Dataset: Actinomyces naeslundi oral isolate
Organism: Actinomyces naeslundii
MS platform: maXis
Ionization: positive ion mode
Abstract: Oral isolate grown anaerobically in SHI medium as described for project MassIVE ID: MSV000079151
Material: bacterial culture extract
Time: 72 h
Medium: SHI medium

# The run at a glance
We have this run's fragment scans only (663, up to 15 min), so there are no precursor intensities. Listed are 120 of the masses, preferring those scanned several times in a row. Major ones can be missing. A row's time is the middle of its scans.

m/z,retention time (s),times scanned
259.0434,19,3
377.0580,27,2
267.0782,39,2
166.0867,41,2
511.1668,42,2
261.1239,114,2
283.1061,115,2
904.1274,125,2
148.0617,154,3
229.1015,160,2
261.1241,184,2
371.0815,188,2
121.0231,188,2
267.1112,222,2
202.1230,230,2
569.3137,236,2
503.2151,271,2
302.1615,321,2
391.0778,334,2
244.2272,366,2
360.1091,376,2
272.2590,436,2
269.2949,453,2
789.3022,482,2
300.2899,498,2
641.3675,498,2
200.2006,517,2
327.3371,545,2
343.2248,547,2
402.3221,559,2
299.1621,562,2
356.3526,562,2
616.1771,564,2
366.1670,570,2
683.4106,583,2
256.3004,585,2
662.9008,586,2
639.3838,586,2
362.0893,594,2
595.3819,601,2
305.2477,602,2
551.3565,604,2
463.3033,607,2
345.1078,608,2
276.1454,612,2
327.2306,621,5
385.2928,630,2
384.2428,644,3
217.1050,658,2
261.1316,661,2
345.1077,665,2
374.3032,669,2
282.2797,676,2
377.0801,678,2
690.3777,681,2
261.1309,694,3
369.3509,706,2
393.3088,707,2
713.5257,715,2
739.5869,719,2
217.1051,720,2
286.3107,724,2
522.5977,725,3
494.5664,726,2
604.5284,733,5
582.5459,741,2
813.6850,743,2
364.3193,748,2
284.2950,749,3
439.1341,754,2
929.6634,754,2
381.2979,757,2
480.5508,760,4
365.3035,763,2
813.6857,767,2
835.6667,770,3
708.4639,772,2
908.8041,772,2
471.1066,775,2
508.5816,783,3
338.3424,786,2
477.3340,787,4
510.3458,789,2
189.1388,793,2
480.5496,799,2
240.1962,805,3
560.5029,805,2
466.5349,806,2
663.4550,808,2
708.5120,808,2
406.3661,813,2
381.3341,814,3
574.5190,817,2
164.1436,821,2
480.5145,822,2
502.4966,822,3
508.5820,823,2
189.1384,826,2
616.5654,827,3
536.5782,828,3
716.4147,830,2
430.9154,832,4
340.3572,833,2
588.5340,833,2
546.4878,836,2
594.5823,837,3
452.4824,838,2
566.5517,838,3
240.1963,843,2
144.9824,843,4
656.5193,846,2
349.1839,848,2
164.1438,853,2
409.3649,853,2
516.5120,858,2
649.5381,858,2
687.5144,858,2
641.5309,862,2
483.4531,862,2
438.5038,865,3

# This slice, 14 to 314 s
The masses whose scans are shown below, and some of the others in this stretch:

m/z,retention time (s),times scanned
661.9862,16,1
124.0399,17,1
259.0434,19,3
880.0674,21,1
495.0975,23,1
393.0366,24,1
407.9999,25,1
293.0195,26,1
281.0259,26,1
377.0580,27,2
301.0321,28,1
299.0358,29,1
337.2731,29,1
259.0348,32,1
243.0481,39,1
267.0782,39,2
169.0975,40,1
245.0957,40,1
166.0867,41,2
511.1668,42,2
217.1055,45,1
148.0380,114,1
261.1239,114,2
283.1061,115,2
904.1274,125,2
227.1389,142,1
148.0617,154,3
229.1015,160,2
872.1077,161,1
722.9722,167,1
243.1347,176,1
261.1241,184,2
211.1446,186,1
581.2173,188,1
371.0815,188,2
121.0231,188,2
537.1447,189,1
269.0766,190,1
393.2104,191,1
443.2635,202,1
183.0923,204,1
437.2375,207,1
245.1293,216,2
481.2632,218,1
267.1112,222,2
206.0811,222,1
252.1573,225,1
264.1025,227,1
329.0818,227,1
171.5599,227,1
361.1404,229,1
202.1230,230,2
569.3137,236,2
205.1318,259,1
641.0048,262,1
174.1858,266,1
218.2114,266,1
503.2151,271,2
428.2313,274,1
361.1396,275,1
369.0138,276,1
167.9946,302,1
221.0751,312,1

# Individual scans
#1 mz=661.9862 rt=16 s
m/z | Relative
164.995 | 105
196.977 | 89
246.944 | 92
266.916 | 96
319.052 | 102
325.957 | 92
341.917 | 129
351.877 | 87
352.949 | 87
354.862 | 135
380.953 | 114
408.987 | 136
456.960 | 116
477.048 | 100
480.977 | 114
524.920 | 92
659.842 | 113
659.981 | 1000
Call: Reads as inorganic or metal-containing ion.

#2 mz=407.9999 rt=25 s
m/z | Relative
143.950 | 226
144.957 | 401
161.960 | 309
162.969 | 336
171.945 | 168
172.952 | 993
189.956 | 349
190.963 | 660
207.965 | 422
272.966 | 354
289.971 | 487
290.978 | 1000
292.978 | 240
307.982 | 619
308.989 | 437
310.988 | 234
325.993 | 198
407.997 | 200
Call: Reads as inorganic or metal-containing ion.

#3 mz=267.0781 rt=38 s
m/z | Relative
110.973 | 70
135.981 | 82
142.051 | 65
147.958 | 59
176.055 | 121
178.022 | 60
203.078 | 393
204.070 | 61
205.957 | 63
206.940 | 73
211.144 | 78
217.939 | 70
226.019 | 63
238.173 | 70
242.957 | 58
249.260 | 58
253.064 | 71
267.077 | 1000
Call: Best ion formula, uncertain: C10H16N2NaO3S+. Another ion of the same compound would help confirm this.

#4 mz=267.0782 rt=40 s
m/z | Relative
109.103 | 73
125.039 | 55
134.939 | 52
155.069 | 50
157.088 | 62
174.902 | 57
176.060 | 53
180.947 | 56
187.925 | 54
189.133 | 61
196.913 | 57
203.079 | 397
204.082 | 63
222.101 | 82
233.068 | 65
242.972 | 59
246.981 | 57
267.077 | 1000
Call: Ion formula C10H16N2NaO3S+; adduct and structure open. Another ion of the same compound would help confirm this.

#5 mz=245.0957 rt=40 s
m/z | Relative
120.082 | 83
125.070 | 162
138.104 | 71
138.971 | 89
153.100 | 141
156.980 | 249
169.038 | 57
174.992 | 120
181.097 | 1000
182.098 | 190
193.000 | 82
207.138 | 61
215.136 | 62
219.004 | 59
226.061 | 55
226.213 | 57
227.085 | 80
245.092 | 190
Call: Likely formula C10H16N2O3S ([M+H]+, ion C10H17N2O3S+). This scan alone may not settle the call.
Peak formulas, by exact mass:
125.070 C6H9N2O+
181.097 C9H13N2O2+
227.085 C10H15N2O2S+
245.092 C10H17N2O3S+ (precursor)
Possible structures for C10H16N2O3S [M+H]+ (probability):
Cyclo(L-Pro-OMet), C[S+]([O-])CCC1NC(=O)C2CCCN2C1=O (44%)
none of these (56%)

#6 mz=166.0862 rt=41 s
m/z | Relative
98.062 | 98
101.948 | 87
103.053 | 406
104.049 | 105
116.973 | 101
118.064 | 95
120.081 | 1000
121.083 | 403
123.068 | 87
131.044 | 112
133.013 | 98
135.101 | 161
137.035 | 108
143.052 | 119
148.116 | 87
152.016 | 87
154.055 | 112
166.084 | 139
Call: Ion formula C9H12NO2+; adduct and structure open.
Peak formulas, by exact mass:
103.053 C8H7+
104.049 C7H6N+
118.064 C8H8N+
120.081 C8H10N+
Possible structures for C9H11NO2 [M+H]+ (probability):
Phenylalanine, NC(Cc1ccccc1)C(=O)O (7%)
2,3,5,6-tetrahydro-1H-indole-2-carboxylic acid, O=C(O)C1CC2=CCCC=C2N1 (3%)
3,3a,4,5-tetrahydro-2H-indole-2-carboxylic acid, O=C(O)C1CC2CCC=CC2=N1 (3%)
none of these (87%)

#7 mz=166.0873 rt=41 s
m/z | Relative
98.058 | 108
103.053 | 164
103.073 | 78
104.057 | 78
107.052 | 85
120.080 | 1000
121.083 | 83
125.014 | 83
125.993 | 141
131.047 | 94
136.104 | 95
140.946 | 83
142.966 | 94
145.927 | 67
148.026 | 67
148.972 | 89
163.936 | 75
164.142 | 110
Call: Likely formula C9H11NO2 ([M+H]+, ion C9H12NO2+).
Peak formulas, by exact mass:
103.053 C8H7+
120.080 C8H10N+
Possible structures (probability):
Phenylalanine, NC(Cc1ccccc1)C(=O)O as [M+H]+ (16%)
Cinnamic acid, O=C(O)C=Cc1ccccc1 as [M+NH4]+ (6%)
none of these (78%)

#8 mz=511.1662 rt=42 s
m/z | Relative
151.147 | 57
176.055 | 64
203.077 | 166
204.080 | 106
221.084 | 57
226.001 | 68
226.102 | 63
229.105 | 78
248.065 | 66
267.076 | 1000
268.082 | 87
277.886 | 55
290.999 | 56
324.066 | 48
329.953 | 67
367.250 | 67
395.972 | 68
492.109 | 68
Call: Appears at about the same time as scan 5, and the two masses fit one molecule, C10H16N2O3S, as [M+H]+ there and [2M+Na]+ here. So this ion is probably C20H32N4NaO6S2+.
Peak formulas, by exact mass:
151.147 C11H19+
248.065 C11H10N3O4+
290.999 C10H11O6S2+

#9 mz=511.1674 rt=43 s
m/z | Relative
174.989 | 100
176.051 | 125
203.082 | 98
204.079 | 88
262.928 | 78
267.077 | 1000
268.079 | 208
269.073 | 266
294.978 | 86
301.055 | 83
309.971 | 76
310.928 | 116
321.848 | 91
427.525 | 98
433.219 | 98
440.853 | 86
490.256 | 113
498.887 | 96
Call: Elutes with scan 5, and the two masses fit one molecule, C10H16N2O3S, as [M+H]+ there and [2M+Na]+ here. So this ion is probably C20H32N4NaO6S2+.

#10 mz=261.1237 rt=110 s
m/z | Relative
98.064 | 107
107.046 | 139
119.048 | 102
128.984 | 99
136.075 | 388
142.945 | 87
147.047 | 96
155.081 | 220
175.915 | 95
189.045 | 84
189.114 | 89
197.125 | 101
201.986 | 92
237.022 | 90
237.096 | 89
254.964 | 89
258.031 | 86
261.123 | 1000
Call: Tentatively cyclo(tyrosyl-prolyl), O=C1NC(Cc2ccc(O)cc2)C(=O)N2CCCC12 or a related isomer (C14H16N2O3, [M+H]+).

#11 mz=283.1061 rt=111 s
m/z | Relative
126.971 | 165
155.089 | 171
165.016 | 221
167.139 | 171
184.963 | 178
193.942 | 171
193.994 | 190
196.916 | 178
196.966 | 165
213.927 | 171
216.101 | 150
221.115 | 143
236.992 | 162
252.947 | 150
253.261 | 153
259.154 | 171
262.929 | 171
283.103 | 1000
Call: Appears at about the same time as scan 10, and the two masses fit one molecule, C14H16N2O3, as [M+H]+ there and [M+Na]+ here. So this ion is probably C14H16N2NaO3+.

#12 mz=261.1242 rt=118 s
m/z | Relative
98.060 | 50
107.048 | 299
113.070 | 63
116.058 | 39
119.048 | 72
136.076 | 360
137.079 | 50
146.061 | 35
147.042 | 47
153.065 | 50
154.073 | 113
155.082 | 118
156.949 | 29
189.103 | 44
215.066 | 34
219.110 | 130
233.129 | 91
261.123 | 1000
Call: Likely cyclo(tyrosyl-prolyl), O=C1NC(Cc2ccc(O)cc2)C(=O)N2CCCC12 or a close isomer (C14H16N2O3, [M+H]+). Likely class: Carboxylic acids and derivatives.
Peak formulas, by exact mass:
98.060 C5H8NO+
107.048 C7H7O+
113.070 C5H9N2O+
119.048 C8H7O+
136.076 C8H10NO+
153.065 C7H9N2O2+
154.073 C7H10N2O2+•
261.123 C14H17N2O3+ (precursor)

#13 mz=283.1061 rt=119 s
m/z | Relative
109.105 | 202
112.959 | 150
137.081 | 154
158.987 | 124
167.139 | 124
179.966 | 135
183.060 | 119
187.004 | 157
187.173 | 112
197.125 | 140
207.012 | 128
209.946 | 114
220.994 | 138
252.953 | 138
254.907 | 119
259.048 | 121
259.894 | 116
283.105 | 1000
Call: Comes out with scan 12, and together they fit one molecule, C14H16N2O3, as [M+H]+ there and [M+Na]+ here. That would make the ion C14H16N2NaO3+.

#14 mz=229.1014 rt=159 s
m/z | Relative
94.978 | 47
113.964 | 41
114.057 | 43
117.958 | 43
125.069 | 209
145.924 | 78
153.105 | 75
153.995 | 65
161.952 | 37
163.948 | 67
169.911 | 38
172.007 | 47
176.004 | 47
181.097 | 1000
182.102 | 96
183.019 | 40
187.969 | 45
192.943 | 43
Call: Best ion formula, uncertain: C10H17N2O2S+.
Peak formulas, by exact mass:
113.964 C3NO2S+
181.097 C9H13N2O2+
Possible structures for C10H16N2O2S [M+H]+ (probability):
cyclo(methionylpropyl), CSCCC1NC(=O)C2CCCN2C1=O (38%)
none of these (62%)

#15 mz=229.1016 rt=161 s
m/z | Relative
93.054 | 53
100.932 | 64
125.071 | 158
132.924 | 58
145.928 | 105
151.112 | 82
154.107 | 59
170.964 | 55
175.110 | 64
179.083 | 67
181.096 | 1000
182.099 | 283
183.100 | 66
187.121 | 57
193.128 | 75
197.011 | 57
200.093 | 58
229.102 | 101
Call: Best ion formula, uncertain: C10H17N2O2S+.
Peak formulas, by exact mass:
125.071 C6H9N2O+
181.096 C9H13N2O2+
229.102 C10H17N2O2S+ (precursor)
Possible structures for C10H16N2O2S [M+H]+ (probability):
cyclo(methionylpropyl), CSCCC1NC(=O)C2CCCN2C1=O (38%)
none of these (62%)

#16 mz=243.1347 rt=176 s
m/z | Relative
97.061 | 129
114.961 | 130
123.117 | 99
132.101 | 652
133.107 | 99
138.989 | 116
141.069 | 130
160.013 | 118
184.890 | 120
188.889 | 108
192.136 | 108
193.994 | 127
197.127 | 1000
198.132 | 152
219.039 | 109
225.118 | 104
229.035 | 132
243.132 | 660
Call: Best ion formula, uncertain: C11H19N2O4+.
Peak formulas, by exact mass:
123.117 C9H15+
132.101 C6H14NO2+
197.127 C10H17N2O2+
243.132 C11H19N2O4+ (precursor)
Possible structures for C11H18N2O4 [M+H]+ (probability):
Pyroglutamylleucine, CC(C)CC(NC(=O)C1CCC(=O)N1)C(=O)O (31%)
PyroglutamylIsoleucine, CCC(C)C(NC(=O)C1CCC(=O)N1)C(=O)O (22%)
none of these (47%)

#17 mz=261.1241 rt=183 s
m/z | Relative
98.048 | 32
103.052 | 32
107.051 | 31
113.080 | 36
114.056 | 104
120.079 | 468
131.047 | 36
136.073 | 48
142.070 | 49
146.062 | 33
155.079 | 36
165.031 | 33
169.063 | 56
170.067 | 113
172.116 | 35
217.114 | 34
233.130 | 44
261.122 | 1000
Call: Ion formula C14H17N2O3+; adduct and structure open.
Peak formulas, by exact mass:
120.079 C8H10N+
170.067 C7H10N2O3+•
261.122 C14H17N2O3+ (precursor)
Possible structures for C14H16N2O3 [M+H]+ (probability):
cyclo(Phe-4-Hyp), O=C1C(Cc2ccccc2)N=C(O)C2CC(O)CN12 (13%)
none of these (87%)

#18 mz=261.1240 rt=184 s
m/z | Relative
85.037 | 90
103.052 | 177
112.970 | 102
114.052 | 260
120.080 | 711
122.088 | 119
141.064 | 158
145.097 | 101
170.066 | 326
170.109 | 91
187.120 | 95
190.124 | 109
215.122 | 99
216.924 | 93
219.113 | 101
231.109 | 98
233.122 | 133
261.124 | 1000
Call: Best ion formula, uncertain: C14H17N2O3+.

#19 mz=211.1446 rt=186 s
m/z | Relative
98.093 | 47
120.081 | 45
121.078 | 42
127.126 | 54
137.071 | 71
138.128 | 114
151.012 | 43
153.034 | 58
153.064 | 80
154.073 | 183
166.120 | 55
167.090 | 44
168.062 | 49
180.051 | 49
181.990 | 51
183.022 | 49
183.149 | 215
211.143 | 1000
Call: Tentatively Cyclo(proline-leucine), CC(C)CC1NC(=O)C2CCCN2C1=O or a related isomer (C11H18N2O2, [M+H]+).

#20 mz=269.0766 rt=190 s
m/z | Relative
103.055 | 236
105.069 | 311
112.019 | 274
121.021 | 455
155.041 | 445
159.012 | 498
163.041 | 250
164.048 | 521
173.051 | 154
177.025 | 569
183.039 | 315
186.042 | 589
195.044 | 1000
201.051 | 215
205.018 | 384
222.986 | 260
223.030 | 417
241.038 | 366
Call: Reads as calcium adduct ion (CaC11H19NO2S+).

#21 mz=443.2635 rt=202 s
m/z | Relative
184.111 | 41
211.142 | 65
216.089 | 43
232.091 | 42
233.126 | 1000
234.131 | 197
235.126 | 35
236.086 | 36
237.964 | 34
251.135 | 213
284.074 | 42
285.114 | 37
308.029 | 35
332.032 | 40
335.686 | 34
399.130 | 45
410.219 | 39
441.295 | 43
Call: Best ion formula, uncertain: C22H36N4NaO4+. This scan alone may not settle the call.
Peak formulas, by exact mass:
184.111 C13H14N+
211.142 C11H19N2O2+
233.126 C11H18N2NaO2+
251.135 C11H20N2NaO3+

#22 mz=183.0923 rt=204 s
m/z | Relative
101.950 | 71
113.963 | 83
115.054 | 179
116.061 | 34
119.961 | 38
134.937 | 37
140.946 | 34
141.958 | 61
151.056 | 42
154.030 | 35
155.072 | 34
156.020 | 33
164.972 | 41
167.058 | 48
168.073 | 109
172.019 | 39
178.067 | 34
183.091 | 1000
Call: [M+H]+ of C12H10N2; best candidate, uncertain: Harman, Cc1nccc2c1[nH]c1ccccc12.

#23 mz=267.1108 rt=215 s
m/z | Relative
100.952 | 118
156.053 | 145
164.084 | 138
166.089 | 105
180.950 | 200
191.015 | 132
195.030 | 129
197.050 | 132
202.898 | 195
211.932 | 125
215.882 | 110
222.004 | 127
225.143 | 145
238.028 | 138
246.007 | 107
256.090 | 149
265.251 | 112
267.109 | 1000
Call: Ion formula C14H16N2NaO2+; adduct and structure open. Another ion of the same compound would help confirm this. Some main peaks are unassigned, so the spectrum may be mixed.

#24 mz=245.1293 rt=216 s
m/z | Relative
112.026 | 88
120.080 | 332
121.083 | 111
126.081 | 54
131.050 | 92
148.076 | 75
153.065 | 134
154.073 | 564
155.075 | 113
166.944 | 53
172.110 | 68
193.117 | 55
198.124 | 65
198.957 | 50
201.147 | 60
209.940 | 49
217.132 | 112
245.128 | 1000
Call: Ion formula C14H17N2O2+; adduct and structure open.
Peak formulas, by exact mass:
112.026 C4H4N2O2+•
120.080 C8H10N+
153.065 C7H9N2O2+
154.073 C7H10N2O2+•
217.132 C13H17N2O+
245.128 C14H17N2O2+ (precursor)
Possible structures for C14H16N2O2 [M+H]+ (probability):
cyclo(L-Phe-D-Pro), O=C1NC(Cc2ccccc2)C(=O)N2CCCC12 (25%)
none of these (75%)

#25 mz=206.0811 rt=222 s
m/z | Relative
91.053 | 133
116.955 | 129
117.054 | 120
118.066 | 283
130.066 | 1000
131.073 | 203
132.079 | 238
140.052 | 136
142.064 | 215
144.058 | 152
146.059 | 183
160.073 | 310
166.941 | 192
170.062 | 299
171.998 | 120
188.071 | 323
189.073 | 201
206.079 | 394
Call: [M+H]+ of C11H11NO3; best candidate, uncertain: Indolelactic acid, O=C(O)C(O)Cc1c[nH]c2ccccc12.

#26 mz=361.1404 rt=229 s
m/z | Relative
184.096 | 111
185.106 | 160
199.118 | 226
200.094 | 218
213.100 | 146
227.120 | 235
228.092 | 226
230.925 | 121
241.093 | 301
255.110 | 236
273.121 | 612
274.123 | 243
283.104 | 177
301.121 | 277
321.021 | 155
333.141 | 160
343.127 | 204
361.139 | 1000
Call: Best ion formula, uncertain: C18H21N2O6+. This scan alone may not settle the call.

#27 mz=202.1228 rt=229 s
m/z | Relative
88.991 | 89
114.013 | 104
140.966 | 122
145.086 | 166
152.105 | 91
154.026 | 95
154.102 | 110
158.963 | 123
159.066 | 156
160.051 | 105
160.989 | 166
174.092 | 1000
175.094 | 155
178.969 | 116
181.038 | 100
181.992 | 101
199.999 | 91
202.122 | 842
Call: Best ion formula, uncertain: C13H16NO+. This scan alone may not settle the call.

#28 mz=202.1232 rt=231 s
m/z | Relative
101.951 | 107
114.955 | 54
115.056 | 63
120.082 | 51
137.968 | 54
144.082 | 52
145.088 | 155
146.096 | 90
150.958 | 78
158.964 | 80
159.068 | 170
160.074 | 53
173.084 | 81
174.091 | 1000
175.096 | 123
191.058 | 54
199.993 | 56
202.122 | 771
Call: Best ion formula, uncertain: C13H16NO+.
Peak formulas, by exact mass:
145.088 C10H11N+•
146.096 C10H12N+
159.068 C10H9NO+•
174.091 C11H12NO+
202.122 C13H16NO+ (precursor)
Possible structures for C13H15NO [M+H]+ (probability):
6-ethoxy-2,4-dimethylquinoline, CCOc1ccc2nc(C)cc(C)c2c1 (37%)
none of these (63%)

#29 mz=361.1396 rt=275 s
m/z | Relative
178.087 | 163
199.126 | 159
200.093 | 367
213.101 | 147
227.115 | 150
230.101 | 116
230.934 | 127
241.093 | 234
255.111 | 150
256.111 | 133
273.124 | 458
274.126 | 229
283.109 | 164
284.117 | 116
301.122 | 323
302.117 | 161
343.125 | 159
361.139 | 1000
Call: Best ion formula, uncertain: C18H21N2O6+. This scan alone may not settle the call.

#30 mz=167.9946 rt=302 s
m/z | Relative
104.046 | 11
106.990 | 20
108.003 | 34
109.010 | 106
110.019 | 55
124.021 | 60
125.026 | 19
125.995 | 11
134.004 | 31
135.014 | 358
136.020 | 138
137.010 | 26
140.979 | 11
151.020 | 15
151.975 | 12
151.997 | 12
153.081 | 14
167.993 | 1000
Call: [M+H]+ of C7H5NS2: 2-Mercaptobenzothiazole, Sc1nc2ccccc2s1. Likely class: Benzothiazoles.
Peak formulas, by exact mass:
109.010 C6H5S+
110.019 C6H6S+•
124.021 C6H6NS+
134.004 C7H4NS+
135.014 C7H5NS+•
136.020 C7H6NS+
167.993 C7H6NS2+ (precursor)
Possible structures for C7H5NS2 [M+H]+ (probability):
2-Mercaptobenzothiazole, Sc1nc2ccccc2s1 (90%)
none of these (10%)

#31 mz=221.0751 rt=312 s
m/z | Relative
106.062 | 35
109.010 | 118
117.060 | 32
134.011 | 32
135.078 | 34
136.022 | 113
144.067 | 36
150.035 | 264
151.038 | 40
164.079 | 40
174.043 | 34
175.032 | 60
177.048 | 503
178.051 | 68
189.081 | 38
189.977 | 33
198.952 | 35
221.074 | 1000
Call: [M+H]+ of C11H12N2OS: 2-(4-Morpholinyl)benzothiazole, c1ccc2sc(N3CCOCC3)nc2c1. Likely class: Benzothiazoles.
Peak formulas, by exact mass:
109.010 C6H5S+
175.032 C9H7N2S+
177.048 C9H9N2S+
221.074 C11H13N2OS+ (precursor)
Possible structures for C11H12N2OS [M+H]+ (probability):
2-(4-Morpholinyl)benzothiazole, c1ccc2sc(N3CCOCC3)nc2c1 (90%)
none of these (10%)

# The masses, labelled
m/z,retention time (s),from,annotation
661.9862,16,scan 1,probably an inorganic or metal-containing ion
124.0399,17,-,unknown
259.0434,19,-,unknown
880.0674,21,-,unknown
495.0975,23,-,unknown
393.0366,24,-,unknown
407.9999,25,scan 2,probably an inorganic or metal-containing ion
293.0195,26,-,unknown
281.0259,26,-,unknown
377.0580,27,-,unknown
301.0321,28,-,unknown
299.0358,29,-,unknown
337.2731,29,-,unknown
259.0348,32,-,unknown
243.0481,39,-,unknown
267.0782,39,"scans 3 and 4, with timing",probably [M+Na]+ of the molecule that gives 245.0957 (C10H16N2O3S)
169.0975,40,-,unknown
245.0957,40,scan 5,probably C10H16N2O3S [M+H]+
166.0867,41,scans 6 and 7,probably C9H11NO2 [M+H]+
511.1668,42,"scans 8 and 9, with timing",probably [2M+Na]+ of the molecule that gives 245.0957 (C10H16N2O3S)
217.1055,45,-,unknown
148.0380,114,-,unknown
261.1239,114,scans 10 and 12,"likely cyclo(tyrosyl-prolyl) or an isomer, C14H16N2O3 [M+H]+"
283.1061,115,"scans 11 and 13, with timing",probably [M+Na]+ of the molecule that gives 261.1239 (likely cyclo(tyrosyl-prolyl) or an isomer)
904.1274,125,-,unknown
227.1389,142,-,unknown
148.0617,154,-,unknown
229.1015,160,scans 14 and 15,tentatively C10H17N2O2S+
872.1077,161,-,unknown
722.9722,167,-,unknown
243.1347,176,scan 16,tentatively C11H19N2O4+
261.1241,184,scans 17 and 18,C14H17N2O3+
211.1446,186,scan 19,"tentatively Cyclo(proline-leucine) or an isomer, C11H18N2O2 [M+H]+"
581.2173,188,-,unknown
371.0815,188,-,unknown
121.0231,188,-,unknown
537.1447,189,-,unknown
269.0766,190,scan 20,probably a calcium adduct ion
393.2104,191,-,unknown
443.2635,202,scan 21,tentatively C22H36N4NaO4+
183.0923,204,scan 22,"tentatively Harman, C12H10N2 [M+H]+"
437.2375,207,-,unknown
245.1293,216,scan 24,C14H17N2O2+
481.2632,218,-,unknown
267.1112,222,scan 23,probably C14H16N2NaO2+ (the spectrum may be mixed)
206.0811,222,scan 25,"tentatively Indolelactic acid, C11H11NO3 [M+H]+"
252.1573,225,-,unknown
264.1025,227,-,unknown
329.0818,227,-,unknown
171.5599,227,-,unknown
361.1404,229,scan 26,tentatively C18H21N2O6+
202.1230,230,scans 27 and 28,tentatively C13H16NO+
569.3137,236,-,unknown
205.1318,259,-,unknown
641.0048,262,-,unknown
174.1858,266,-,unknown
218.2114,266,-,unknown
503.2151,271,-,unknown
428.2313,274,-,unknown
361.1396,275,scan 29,tentatively C18H21N2O6+
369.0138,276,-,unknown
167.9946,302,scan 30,"2-Mercaptobenzothiazole, C7H5NS2 [M+H]+, usually a lab contaminant"
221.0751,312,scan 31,"2-(4-Morpholinyl)benzothiazole, C11H12N2OS [M+H]+, usually a lab contaminant"

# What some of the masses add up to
- At 40 s, 3 masses probably come from one molecule, C10H16N2O3S: 245.0957 [M+H]+, 267.0782 [M+Na]+ and 511.1668 [2M+Na]+.
- At 114 s, 2 masses probably come from one molecule, likely cyclo(tyrosyl-prolyl) or an isomer (C14H16N2O3): 261.1239 [M+H]+ and 283.1061 [M+Na]+.